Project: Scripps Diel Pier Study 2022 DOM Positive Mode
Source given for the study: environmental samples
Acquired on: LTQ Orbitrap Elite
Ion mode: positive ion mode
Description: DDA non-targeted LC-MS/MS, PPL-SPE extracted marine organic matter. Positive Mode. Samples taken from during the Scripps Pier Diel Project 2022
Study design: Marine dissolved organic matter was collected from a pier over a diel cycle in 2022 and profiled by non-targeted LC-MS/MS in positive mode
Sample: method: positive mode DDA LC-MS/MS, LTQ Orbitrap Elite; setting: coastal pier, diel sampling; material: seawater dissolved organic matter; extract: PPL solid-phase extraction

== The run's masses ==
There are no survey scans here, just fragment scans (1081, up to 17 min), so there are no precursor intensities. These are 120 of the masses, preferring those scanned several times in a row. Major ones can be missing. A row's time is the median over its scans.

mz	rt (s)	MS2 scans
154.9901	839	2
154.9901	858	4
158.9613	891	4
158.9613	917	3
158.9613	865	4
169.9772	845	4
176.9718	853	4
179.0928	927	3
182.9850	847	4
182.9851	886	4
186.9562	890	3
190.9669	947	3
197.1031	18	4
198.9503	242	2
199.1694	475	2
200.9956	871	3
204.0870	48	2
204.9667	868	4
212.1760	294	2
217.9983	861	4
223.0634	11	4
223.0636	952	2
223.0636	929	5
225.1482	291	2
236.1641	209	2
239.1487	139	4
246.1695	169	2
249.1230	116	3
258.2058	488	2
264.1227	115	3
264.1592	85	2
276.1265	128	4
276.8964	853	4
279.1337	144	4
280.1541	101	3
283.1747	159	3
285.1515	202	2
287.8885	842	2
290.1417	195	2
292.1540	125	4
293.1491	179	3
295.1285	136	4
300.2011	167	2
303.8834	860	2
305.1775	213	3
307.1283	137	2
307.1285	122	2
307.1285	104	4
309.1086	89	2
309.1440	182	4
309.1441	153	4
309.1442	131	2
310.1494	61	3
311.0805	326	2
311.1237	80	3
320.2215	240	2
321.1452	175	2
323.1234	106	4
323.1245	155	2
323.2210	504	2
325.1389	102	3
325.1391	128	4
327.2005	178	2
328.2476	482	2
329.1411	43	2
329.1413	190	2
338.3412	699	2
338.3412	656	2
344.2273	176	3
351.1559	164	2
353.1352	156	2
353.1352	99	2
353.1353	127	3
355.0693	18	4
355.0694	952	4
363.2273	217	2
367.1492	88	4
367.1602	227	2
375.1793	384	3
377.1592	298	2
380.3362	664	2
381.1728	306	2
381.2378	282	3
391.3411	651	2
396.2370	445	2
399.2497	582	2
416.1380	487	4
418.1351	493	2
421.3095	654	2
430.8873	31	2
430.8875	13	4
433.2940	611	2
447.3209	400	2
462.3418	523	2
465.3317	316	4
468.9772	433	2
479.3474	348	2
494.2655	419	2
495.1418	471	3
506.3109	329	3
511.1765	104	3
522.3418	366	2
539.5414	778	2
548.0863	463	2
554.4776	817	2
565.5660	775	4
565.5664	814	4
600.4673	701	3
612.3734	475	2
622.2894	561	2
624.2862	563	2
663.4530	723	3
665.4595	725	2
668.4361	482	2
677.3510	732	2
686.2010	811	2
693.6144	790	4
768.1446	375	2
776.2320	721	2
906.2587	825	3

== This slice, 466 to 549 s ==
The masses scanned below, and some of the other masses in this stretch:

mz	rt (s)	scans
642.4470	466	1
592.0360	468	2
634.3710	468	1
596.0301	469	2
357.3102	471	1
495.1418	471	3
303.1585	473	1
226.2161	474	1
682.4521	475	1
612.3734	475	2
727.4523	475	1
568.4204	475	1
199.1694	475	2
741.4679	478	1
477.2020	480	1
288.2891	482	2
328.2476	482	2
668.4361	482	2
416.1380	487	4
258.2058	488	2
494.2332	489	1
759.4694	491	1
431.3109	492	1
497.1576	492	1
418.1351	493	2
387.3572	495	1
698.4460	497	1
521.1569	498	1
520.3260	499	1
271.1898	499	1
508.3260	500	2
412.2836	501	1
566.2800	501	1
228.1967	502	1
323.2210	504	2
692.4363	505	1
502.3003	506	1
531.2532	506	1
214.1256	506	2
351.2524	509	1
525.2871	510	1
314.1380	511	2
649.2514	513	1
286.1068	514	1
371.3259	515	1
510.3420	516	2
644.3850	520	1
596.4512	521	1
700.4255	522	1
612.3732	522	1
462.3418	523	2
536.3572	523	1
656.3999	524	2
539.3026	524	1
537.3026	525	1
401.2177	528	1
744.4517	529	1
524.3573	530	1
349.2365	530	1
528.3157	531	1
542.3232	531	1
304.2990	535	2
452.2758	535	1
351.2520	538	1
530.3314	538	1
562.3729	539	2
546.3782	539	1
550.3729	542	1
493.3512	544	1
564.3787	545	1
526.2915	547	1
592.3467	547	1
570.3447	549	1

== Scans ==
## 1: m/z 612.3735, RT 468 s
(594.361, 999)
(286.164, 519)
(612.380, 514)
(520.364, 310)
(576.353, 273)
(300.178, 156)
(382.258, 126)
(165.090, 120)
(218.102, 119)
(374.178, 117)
Neutral losses: H2O to 594.361. Fragments with one fitting formula: 165.090 C10H13O2+. No formula scored well. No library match.

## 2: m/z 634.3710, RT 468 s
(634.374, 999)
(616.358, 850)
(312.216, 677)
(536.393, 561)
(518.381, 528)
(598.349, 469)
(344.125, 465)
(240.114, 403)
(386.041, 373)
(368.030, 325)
Neutral losses: H2O to 616.358, 2 H2O to 598.349, H3PO4 to 536.393. No formula scored well. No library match.

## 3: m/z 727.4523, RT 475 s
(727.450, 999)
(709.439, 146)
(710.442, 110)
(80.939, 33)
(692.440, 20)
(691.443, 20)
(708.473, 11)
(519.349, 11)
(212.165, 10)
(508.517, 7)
Ion formula probably C41H63N2O9+. This scan alone may not settle the call.

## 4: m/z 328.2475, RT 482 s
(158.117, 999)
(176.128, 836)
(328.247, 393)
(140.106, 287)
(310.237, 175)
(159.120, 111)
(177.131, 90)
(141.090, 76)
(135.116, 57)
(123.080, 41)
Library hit: CC(C)CC1NC(=O)CCCCCCCC(C)OC(=O)CC1O; C18H33NO4; [M+H]+.
Peak formulas, by exact mass: 328.247 precursor; 310.237 C18H32NO3+ (H2O lost); 176.128 C8H18NO3+; 158.117 C8H16NO2+; 140.106 C8H14NO+; 135.116 C10H15+; 123.080 C8H11O+

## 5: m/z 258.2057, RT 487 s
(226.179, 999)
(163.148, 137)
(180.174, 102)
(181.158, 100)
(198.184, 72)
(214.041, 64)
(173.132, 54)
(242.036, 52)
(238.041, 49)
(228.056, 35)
Composition C14H28NO3+; not identified further. Estimated probability 0.99.
Peak formulas, by exact mass: 226.179 C13H24NO2+ (CH4O lost); 198.184 C12H24NO+ (C2H4O2 lost); 181.158 C12H21O+ (C2H7NO2 lost); 180.174 C12H22N+ (C2H6O3 lost); 173.132 C13H17+; 163.148 C12H19+

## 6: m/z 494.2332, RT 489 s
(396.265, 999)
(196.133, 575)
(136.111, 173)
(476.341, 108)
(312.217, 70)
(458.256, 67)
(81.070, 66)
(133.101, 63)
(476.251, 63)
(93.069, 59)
Fragments with one fitting formula: 136.111 C9H14N+, 133.101 C10H13+, 93.069 C7H9+, 81.070 C6H9+. No formula scored well. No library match.

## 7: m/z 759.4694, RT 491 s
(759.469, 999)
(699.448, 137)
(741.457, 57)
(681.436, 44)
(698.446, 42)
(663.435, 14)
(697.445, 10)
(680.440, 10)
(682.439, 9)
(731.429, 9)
Ion formula probably C42H65N2O10+. What was isolated is the M+2 isotope of that ion.

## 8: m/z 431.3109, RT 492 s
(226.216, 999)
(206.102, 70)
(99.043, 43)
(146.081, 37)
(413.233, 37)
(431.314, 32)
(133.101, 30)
C22H43N2O6+; most likely C22H42N2O6 as [M+H]+. No structure assigned. Estimated probability 0.74.
Peak formulas, by exact mass: 431.314 precursor; 226.216 C14H28NO+; 206.102 C8H16NO5+; 99.043 C5H7O2+
Structure candidates for C22H42N2O6 [M+H]+, most likely first: CCCCCCCCCCCC(=O)NCCN(CCOCCC(=O)O)CCC(=O)O 0.50; other 0.50

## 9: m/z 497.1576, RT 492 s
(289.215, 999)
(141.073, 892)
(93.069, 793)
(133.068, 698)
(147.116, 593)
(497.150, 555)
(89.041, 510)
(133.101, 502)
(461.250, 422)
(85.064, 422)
Fragments with one fitting formula: 147.116 C11H15+, 133.101 C10H13+, 93.069 C7H9+, 85.064 C5H9O+. Ranked ion formulas (unconfirmed): C22H29N2O9S+ 0.21. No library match.

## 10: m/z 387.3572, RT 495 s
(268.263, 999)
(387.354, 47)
[M]+ of C22H47N2O3; probably CCCCCCCCCCCCCC(=O)NCCC[N+](C)(C)CC(O)CO or a near isomer. Estimated probability 0.79. Likely class: Fatty Acyls.
Peak formulas, by exact mass: 387.354 precursor; 268.263 C17H34NO+

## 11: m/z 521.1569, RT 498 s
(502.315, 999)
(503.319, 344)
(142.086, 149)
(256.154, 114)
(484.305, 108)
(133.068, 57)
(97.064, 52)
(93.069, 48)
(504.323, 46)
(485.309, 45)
Fragments with one fitting formula: 142.086 C7H12NO2+, 97.064 C6H9O+. No formula scored well. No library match.

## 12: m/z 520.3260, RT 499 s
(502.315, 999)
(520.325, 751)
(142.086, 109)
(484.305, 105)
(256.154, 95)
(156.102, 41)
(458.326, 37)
Ion formula probably C29H46NO7+. Estimated probability 0.85.
Peak formulas, by exact mass: 520.325 precursor; 502.315 C29H44NO6+ (H2O lost); 484.305 C29H42NO5+ (2 H2O lost); 256.154 C13H22NO4+; 156.102 C8H14NO2+; 142.086 C7H12NO2+

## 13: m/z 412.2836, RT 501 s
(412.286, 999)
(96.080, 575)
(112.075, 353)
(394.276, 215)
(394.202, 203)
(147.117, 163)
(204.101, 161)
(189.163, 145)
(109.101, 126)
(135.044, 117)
Fragments with one fitting formula: 112.075 C6H10NO+, 109.101 C8H13+, 96.080 C6H10N+. No formula scored well. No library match.

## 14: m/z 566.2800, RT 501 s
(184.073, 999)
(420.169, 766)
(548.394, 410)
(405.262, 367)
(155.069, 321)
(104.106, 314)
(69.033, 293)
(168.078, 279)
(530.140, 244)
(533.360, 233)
Fragments with one fitting formula: 104.106 C5H14NO+, 69.033 C4H5O+. Often a marker: 104.106 (choline); isomers are possible. No formula scored well. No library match.

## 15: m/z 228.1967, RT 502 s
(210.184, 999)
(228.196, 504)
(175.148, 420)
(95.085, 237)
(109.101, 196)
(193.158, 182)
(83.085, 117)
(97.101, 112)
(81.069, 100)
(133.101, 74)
Neutral losses: H2O to 210.184, H2O + NH3 to 193.158. Fragments with one fitting formula: 109.101 C8H13+, 97.101 C7H13+, 95.085 C7H11+, 83.085 C6H11+, 81.069 C6H9+. No formula scored well. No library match.

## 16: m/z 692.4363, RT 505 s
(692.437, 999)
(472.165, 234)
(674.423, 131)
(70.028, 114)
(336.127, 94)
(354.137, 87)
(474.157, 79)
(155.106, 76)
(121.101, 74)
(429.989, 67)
Neutral losses: H2O to 674.423. Fragments with one fitting formula: 155.106 C9H15O2+, 121.101 C9H13+, 70.028 C3H4NO+. No formula scored well. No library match.

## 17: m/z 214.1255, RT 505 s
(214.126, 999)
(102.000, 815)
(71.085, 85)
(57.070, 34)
Octhilinone, CCCCCCCCn1sccc1=O; C11H19NOS, [M+H]+. No standard was run. Estimated probability 0.97.
Peak formulas, by exact mass: 214.126 precursor; 102.000 C3H4NOS+; 71.085 C5H11+ from *CCCCC; 57.070 C4H9+ from *CCCC
Structure candidates for C11H19NOS [M+H]+, most likely first: Octhilinone, CCCCCCCCn1sccc1=O 0.97; other 0.03

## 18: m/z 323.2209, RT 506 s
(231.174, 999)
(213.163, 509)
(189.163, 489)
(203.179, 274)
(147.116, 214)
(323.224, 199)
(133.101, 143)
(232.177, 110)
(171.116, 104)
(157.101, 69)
Composition C19H31O4+; not identified further. Estimated probability 1.00.
Peak formulas, by exact mass: 323.224 precursor; 231.174 C16H23O+ (C3H8O3 lost); 213.163 C16H21+; 203.179 C15H23+; 189.163 C14H21+; 171.116 C13H15+; 157.101 C12H13+; 147.116 C11H15+; 133.101 C10H13+

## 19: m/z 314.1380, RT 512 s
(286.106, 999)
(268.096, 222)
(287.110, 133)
Coumarin 314, CCOC(=O)c1cc2cc3c4c(c2oc1=O)CCCN4CCC3; C18H19NO4, [M+H]+. No standard was run. Estimated probability 0.90. Likely class: Coumarins and derivatives.
Peak formulas, by exact mass: 286.106 C16H16NO4+ (C2H4 lost); 268.096 C16H14NO3+ (C2H6O lost)
Structure candidates for C18H19NO4 [M+H]+, most likely first: Coumarin 314, CCOC(=O)c1cc2cc3c4c(c2oc1=O)CCCN4CCC3 0.90; other 0.10

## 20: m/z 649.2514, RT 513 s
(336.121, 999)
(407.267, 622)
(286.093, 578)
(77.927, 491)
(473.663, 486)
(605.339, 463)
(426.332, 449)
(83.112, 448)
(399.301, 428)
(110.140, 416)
Comes out with scan 19, and the two masses fit one molecule, C18H19NO4, as [M+H]+ there and [2M+Na]+ here. The ion is then C36H38N2NaO8+.

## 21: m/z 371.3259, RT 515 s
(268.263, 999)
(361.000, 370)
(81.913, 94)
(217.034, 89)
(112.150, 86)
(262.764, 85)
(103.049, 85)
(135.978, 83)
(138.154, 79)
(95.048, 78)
Ion formula probably C21H43N2O3+. Estimated probability 0.52.
Peak formulas, by exact mass: 268.263 C17H34NO+; 95.048 C6H7O+

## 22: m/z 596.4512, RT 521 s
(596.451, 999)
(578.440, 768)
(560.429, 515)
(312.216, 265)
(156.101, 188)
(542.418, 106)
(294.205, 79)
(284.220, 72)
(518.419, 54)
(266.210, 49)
Composition C34H62NO7+; not identified further. Estimated probability 0.91.
Peak formulas, by exact mass: 596.451 precursor; 578.440 C34H60NO6+ (H2O lost); 560.429 C34H58NO5+ (2 H2O lost); 542.418 C34H56NO4+ (3 H2O lost); 518.419 C32H56NO4+ (C2H6O3 lost); 312.216 C17H30NO4+; 294.205 C17H28NO3+; 284.220 C16H30NO3+; 266.210 C16H28NO2+; 156.101 C8H14NO2+

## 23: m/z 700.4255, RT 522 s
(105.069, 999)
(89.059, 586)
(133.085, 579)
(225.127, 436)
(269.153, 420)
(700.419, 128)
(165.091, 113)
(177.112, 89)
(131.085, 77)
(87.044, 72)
C36H62NO12+; most likely C36H58O12 as [M+NH4]+. No structure assigned. Estimated probability 0.92.
Peak formulas, by exact mass: 700.419 precursor; 269.153 C18H21O2+; 225.127 C16H17O+; 177.112 C8H17O4+; 165.091 C10H13O2+; 133.085 C6H13O3+; 131.085 C10H11+; 105.069 C8H9+; 89.059 C4H9O2+; 87.044 C4H7O2+

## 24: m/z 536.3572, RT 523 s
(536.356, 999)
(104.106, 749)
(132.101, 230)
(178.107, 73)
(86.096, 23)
Formula only (level 4): ion C30H50NO7+; adduct uncertain.
Peak formulas, by exact mass: 536.356 precursor; 178.107 C7H16NO4+; 132.101 C6H14NO2+; 104.106 C5H14NO+

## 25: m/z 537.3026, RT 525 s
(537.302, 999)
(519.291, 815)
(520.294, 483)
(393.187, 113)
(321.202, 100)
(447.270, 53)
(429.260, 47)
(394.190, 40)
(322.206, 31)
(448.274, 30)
C27H46NaO9+; most likely C27H46O9 as [M+Na]+. No structure assigned. Estimated probability 0.96.
Peak formulas, by exact mass: 537.302 precursor; 519.291 C27H44NaO8+ (H2O lost); 447.270 C24H40NaO6+ (C3H6O3 lost); 429.260 C24H38NaO5+; 393.187 C19H30NaO7+; 321.202 C17H30NaO4+

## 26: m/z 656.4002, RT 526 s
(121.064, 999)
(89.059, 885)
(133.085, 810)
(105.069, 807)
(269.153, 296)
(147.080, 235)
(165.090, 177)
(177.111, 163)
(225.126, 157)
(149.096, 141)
C34H58NO11+; most likely C34H54O11 as [M+NH4]+. No structure assigned. Estimated probability 0.97.
Peak formulas, by exact mass: 269.153 C18H21O2+; 225.126 C16H17O+; 177.111 C8H17O4+; 165.090 C10H13O2+; 149.096 C10H13O+; 147.080 C10H11O+; 133.085 C6H13O3+; 121.064 C8H9O+; 105.069 C8H9+; 89.059 C4H9O2+
Structure candidates for C34H54O11 [M+NH4]+, most likely first: CC(c1ccccc1)c1ccc(OCCOCCOCCOCCOCCOCCOCCOCCOCCOCCO)cc1 (in silico) 0.08; CC(c1ccccc1)c1ccccc1OCCOCCOCCOCCOCCOCCOCCOCCOCCOCCO (in silico) 0.03; other 0.89

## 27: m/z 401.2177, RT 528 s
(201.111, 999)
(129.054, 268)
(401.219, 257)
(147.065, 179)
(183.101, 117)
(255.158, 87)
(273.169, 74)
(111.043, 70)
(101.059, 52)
Composition C20H33O8+; not identified further. Estimated probability 1.00. Likely class: Carboxylic acids and derivatives.
Peak formulas, by exact mass: 401.219 precursor; 273.169 C14H25O5+; 255.158 C14H23O4+; 201.111 C10H17O4+; 183.101 C10H15O3+; 147.065 C6H11O4+; 129.054 C6H9O3+; 111.043 C6H7O2+; 101.059 C5H9O2+

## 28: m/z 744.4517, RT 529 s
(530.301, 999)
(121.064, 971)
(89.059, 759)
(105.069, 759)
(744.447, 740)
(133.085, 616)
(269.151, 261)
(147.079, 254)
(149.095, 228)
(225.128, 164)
C38H66NO13+; most likely C38H62O13 as [M+NH4]+. No structure assigned. This scan alone may not settle the call. Estimated probability 0.80.
Peak formulas, by exact mass: 744.447 precursor; 269.151 C18H21O2+; 149.095 C10H13O+; 147.079 C10H11O+; 133.085 C6H13O3+; 121.064 C8H9O+; 105.069 C8H9+; 89.059 C4H9O2+
Structure candidates for C38H62O13 [M+NH4]+, most likely first: OCCOCCOCCOCCOCCOCCOCCOCCOCCOCCOCCOCCOc1ccc(CCc2ccccc2)cc1 (in silico) 0.07; CC(c1ccccc1)c1ccc(OCCOCCOCCOCCOCCOCCOCCOCCOCCOCCOCCOCCO)cc1 (in silico) 0.03; other 0.90

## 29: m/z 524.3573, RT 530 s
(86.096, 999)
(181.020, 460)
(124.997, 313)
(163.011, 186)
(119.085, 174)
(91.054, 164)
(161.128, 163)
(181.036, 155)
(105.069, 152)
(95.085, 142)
Ion formula probably C29H50NO7+. This spectrum alone may not be enough to confirm it. Estimated probability 0.51.
Peak formulas, by exact mass: 181.036 C8H7NO4+•; 119.085 C9H11+; 105.069 C8H9+; 95.085 C7H11+; 91.054 C7H7+; 86.096 C5H12N+

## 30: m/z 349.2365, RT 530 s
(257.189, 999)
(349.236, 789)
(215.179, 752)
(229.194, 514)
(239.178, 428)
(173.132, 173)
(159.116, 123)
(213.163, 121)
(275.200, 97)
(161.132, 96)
Composition C21H33O4+; not identified further. Estimated probability 1.00.
Peak formulas, by exact mass: 349.236 precursor; 275.200 C18H27O2+ (C3H6O2 lost); 257.189 C18H25O+ (C3H8O3 lost); 239.178 C18H23+; 229.194 C17H25+; 215.179 C16H23+; 213.163 C16H21+; 173.132 C13H17+; 161.132 C12H17+; 159.116 C12H15+

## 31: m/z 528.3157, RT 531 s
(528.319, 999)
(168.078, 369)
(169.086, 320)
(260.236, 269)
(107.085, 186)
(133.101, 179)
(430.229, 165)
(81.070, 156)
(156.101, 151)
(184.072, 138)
Fragments with one fitting formula: 156.101 C8H14NO2+, 133.101 C10H13+, 107.085 C8H11+, 81.070 C6H9+. No formula scored well. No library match.

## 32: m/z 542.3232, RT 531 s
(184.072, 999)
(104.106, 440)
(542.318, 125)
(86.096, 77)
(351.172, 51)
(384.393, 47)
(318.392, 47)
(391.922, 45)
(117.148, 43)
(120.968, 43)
[M+H]+ of LPC 20:5, C28H48NO7P (rule-based lipid annotation). The chain is known only by its carbons and double bonds.
Peak formulas, by exact mass: 542.318 precursor; 184.072 C5H15NO4P+; 120.968 C2H2O4P+; 104.106 C5H14NO+; 86.096 C5H12N+

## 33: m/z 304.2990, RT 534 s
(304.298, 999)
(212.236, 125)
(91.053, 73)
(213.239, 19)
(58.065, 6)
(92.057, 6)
[M]+ of C21H38N: Benzododecinium, CCCCCCCCCCCC[N+](C)(C)Cc1ccccc1, or an isomer much like it. Estimated probability 0.93.
Peak formulas, by exact mass: 304.298 precursor; 212.236 C14H30N+ (C7H8 lost); 91.053 C7H7+; 58.065 C3H8N+

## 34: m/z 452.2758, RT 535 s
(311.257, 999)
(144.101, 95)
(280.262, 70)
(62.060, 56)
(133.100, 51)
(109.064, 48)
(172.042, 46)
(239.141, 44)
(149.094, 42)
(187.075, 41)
Lipid: LPE 16:1 (C21H42NO7P, [M+H]+). Double-bond position and branching are not determined.
Peak formulas, by exact mass: 311.257 C19H35O3+; 280.262 C18H34NO+; 239.141 C10H24O4P+; 187.075 C12H11O2+; 144.101 C7H14NO2+; 133.100 C10H13+; 109.064 C7H9O+; 62.060 C2H8NO+

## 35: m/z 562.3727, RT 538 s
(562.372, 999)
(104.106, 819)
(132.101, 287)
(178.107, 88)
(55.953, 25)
Tentatively LDGCC 22:6, CCC=CCC=CCC=CCC=CCC=CCC=CCCC(=O)OCC(O)COC(OCC[N+](C)(C)C)C(=O)[O-] or a related isomer (C32H51NO7, [M+H]+). Estimated probability 0.64.
Peak formulas, by exact mass: 562.372 precursor; 178.107 C7H16NO4+; 132.101 C6H14NO2+; 104.106 C5H14NO+

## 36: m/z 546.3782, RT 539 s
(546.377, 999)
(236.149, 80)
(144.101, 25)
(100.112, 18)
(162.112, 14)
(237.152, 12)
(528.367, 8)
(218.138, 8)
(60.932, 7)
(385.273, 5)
Lipid: LDGTS 22:6 (C32H51NO6, [M+H]+). Double-bond position and branching are not determined.
Peak formulas, by exact mass: 546.377 precursor; 528.367 C32H50NO5+ (H2O lost); 385.273 C25H37O3+; 236.149 C10H22NO5+; 218.138 C10H20NO4+; 162.112 C7H16NO3+; 144.101 C7H14NO2+; 100.112 C6H14N+

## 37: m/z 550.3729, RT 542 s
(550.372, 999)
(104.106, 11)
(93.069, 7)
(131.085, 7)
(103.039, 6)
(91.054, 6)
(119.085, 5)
Precursor ion composition C31H52NO7+; no structure assigned.
Peak formulas, by exact mass: 550.372 precursor; 131.085 C10H11+; 119.085 C9H11+; 104.106 C5H14NO+; 103.039 C4H7O3+; 93.069 C7H9+; 91.054 C7H7+

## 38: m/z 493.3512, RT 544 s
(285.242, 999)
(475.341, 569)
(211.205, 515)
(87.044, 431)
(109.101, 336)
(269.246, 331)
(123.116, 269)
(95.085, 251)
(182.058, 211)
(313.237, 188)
Ion formula probably C29H49O6+. Estimated probability 0.90.
Peak formulas, by exact mass: 475.341 C29H47O5+ (H2O lost); 313.237 C18H33O4+; 285.242 C17H33O3+; 269.246 C17H33O2+; 211.205 C14H27O+; 123.116 C9H15+; 109.101 C8H13+; 95.085 C7H11+; 87.044 C4H7O2+

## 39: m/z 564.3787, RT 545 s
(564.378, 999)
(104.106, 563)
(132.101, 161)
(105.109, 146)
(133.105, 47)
Fragments with one fitting formula: 132.101 C6H14NO2+, 104.106 C5H14NO+. Often a marker: 104.106 (choline); isomers are possible. Ranked ion formulas (unconfirmed): C34H50N3O4+ 0.43. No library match.

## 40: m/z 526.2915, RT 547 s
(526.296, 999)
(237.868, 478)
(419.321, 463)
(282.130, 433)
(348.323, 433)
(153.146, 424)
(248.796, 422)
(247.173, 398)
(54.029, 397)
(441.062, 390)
Composition C27H45NO7P+; not identified further. This scan alone may not settle the call.

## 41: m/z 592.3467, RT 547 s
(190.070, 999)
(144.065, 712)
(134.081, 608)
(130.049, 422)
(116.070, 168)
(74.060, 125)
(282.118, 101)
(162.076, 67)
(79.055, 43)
Ranked ion formulas (unconfirmed): C32H50NO9+ 0.63. Assuming C32H50NO9+: fragment formulas: 282.118 C10H20NO8+, 190.070 C7H12NO5+, 162.076 C6H12NO4+, 79.055 C6H7+. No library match.

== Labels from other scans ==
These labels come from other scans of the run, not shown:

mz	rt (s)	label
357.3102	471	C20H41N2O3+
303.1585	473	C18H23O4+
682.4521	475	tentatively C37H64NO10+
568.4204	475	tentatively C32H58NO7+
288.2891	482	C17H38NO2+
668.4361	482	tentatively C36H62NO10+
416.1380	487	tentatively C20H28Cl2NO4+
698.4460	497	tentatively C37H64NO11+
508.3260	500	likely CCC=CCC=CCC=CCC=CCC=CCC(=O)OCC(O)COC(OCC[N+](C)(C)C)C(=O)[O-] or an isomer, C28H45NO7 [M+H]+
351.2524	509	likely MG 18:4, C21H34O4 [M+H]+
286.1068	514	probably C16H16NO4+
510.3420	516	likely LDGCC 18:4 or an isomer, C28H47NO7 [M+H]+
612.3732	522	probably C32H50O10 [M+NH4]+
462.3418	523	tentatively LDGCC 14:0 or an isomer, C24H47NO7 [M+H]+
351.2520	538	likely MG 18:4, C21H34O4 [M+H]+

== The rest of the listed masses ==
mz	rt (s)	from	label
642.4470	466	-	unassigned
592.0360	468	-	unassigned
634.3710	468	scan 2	unassigned
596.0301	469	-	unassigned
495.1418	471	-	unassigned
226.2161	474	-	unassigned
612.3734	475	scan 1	unassigned
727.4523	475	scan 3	tentatively C41H63N2O9+
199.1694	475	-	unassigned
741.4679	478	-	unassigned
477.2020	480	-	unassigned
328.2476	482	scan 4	putatively CC(C)CC1NC(=O)CCCCCCCC(C)OC(=O)CC1O, C18H33NO4 [M+H]+
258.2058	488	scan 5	C14H28NO3+
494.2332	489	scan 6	unassigned
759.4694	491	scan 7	perhaps an isotope peak of C42H65N2O10+
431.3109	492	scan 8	probably C22H42N2O6 [M+H]+
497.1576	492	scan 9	unassigned
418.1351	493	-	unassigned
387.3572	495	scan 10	likely CCCCCCCCCCCCCC(=O)NCCC[N+](C)(C)CC(O)CO or an isomer, C22H47N2O3 [M]+, usually a lab contaminant
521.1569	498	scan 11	unassigned
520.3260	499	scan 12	tentatively C29H46NO7+
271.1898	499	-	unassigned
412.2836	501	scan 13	unassigned
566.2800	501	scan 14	unassigned
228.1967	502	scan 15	unassigned
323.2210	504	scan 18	C19H31O4+
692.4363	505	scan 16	unassigned
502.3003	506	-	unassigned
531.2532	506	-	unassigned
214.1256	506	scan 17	Octhilinone, C11H19NOS [M+H]+, usually a lab contaminant
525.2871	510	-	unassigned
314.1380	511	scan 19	Coumarin 314, C18H19NO4 [M+H]+, usually a lab contaminant
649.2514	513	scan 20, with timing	probably [2M+Na]+ of the molecule that gives 314.1380 (Coumarin 314), usually a lab contaminant
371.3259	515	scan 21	tentatively C21H43N2O3+
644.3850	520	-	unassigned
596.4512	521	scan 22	C34H62NO7+
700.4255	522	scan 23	probably C36H58O12 [M+NH4]+
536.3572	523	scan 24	C30H50NO7+
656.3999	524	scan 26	probably C34H54O11 [M+NH4]+
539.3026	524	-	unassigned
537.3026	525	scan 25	probably C27H46O9 [M+Na]+
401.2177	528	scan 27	C20H33O8+
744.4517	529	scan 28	probably C38H62O13 [M+NH4]+
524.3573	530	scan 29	tentatively C29H50NO7+
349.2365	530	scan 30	C21H33O4+
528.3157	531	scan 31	unassigned
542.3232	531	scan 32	LPC 20:5, C28H48NO7P [M+H]+
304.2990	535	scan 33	Benzododecinium or an isomer, C21H38N [M]+, usually a lab contaminant
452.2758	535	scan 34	LPE 16:1, C21H42NO7P [M+H]+
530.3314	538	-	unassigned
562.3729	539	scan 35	tentatively LDGCC 22:6 or an isomer, C32H51NO7 [M+H]+
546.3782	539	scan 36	LDGTS 22:6, C32H51NO6 [M+H]+
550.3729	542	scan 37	C31H52NO7+
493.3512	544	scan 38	tentatively C29H49O6+
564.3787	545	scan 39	unassigned
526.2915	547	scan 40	probably C27H45NO7P+
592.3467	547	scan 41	unassigned
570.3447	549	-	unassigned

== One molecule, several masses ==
- At 511 s, 2 masses probably come from one molecule, Coumarin 314 (C18H19NO4), usually a lab contaminant: 314.1380 [M+H]+ and 649.2514 [2M+Na]+.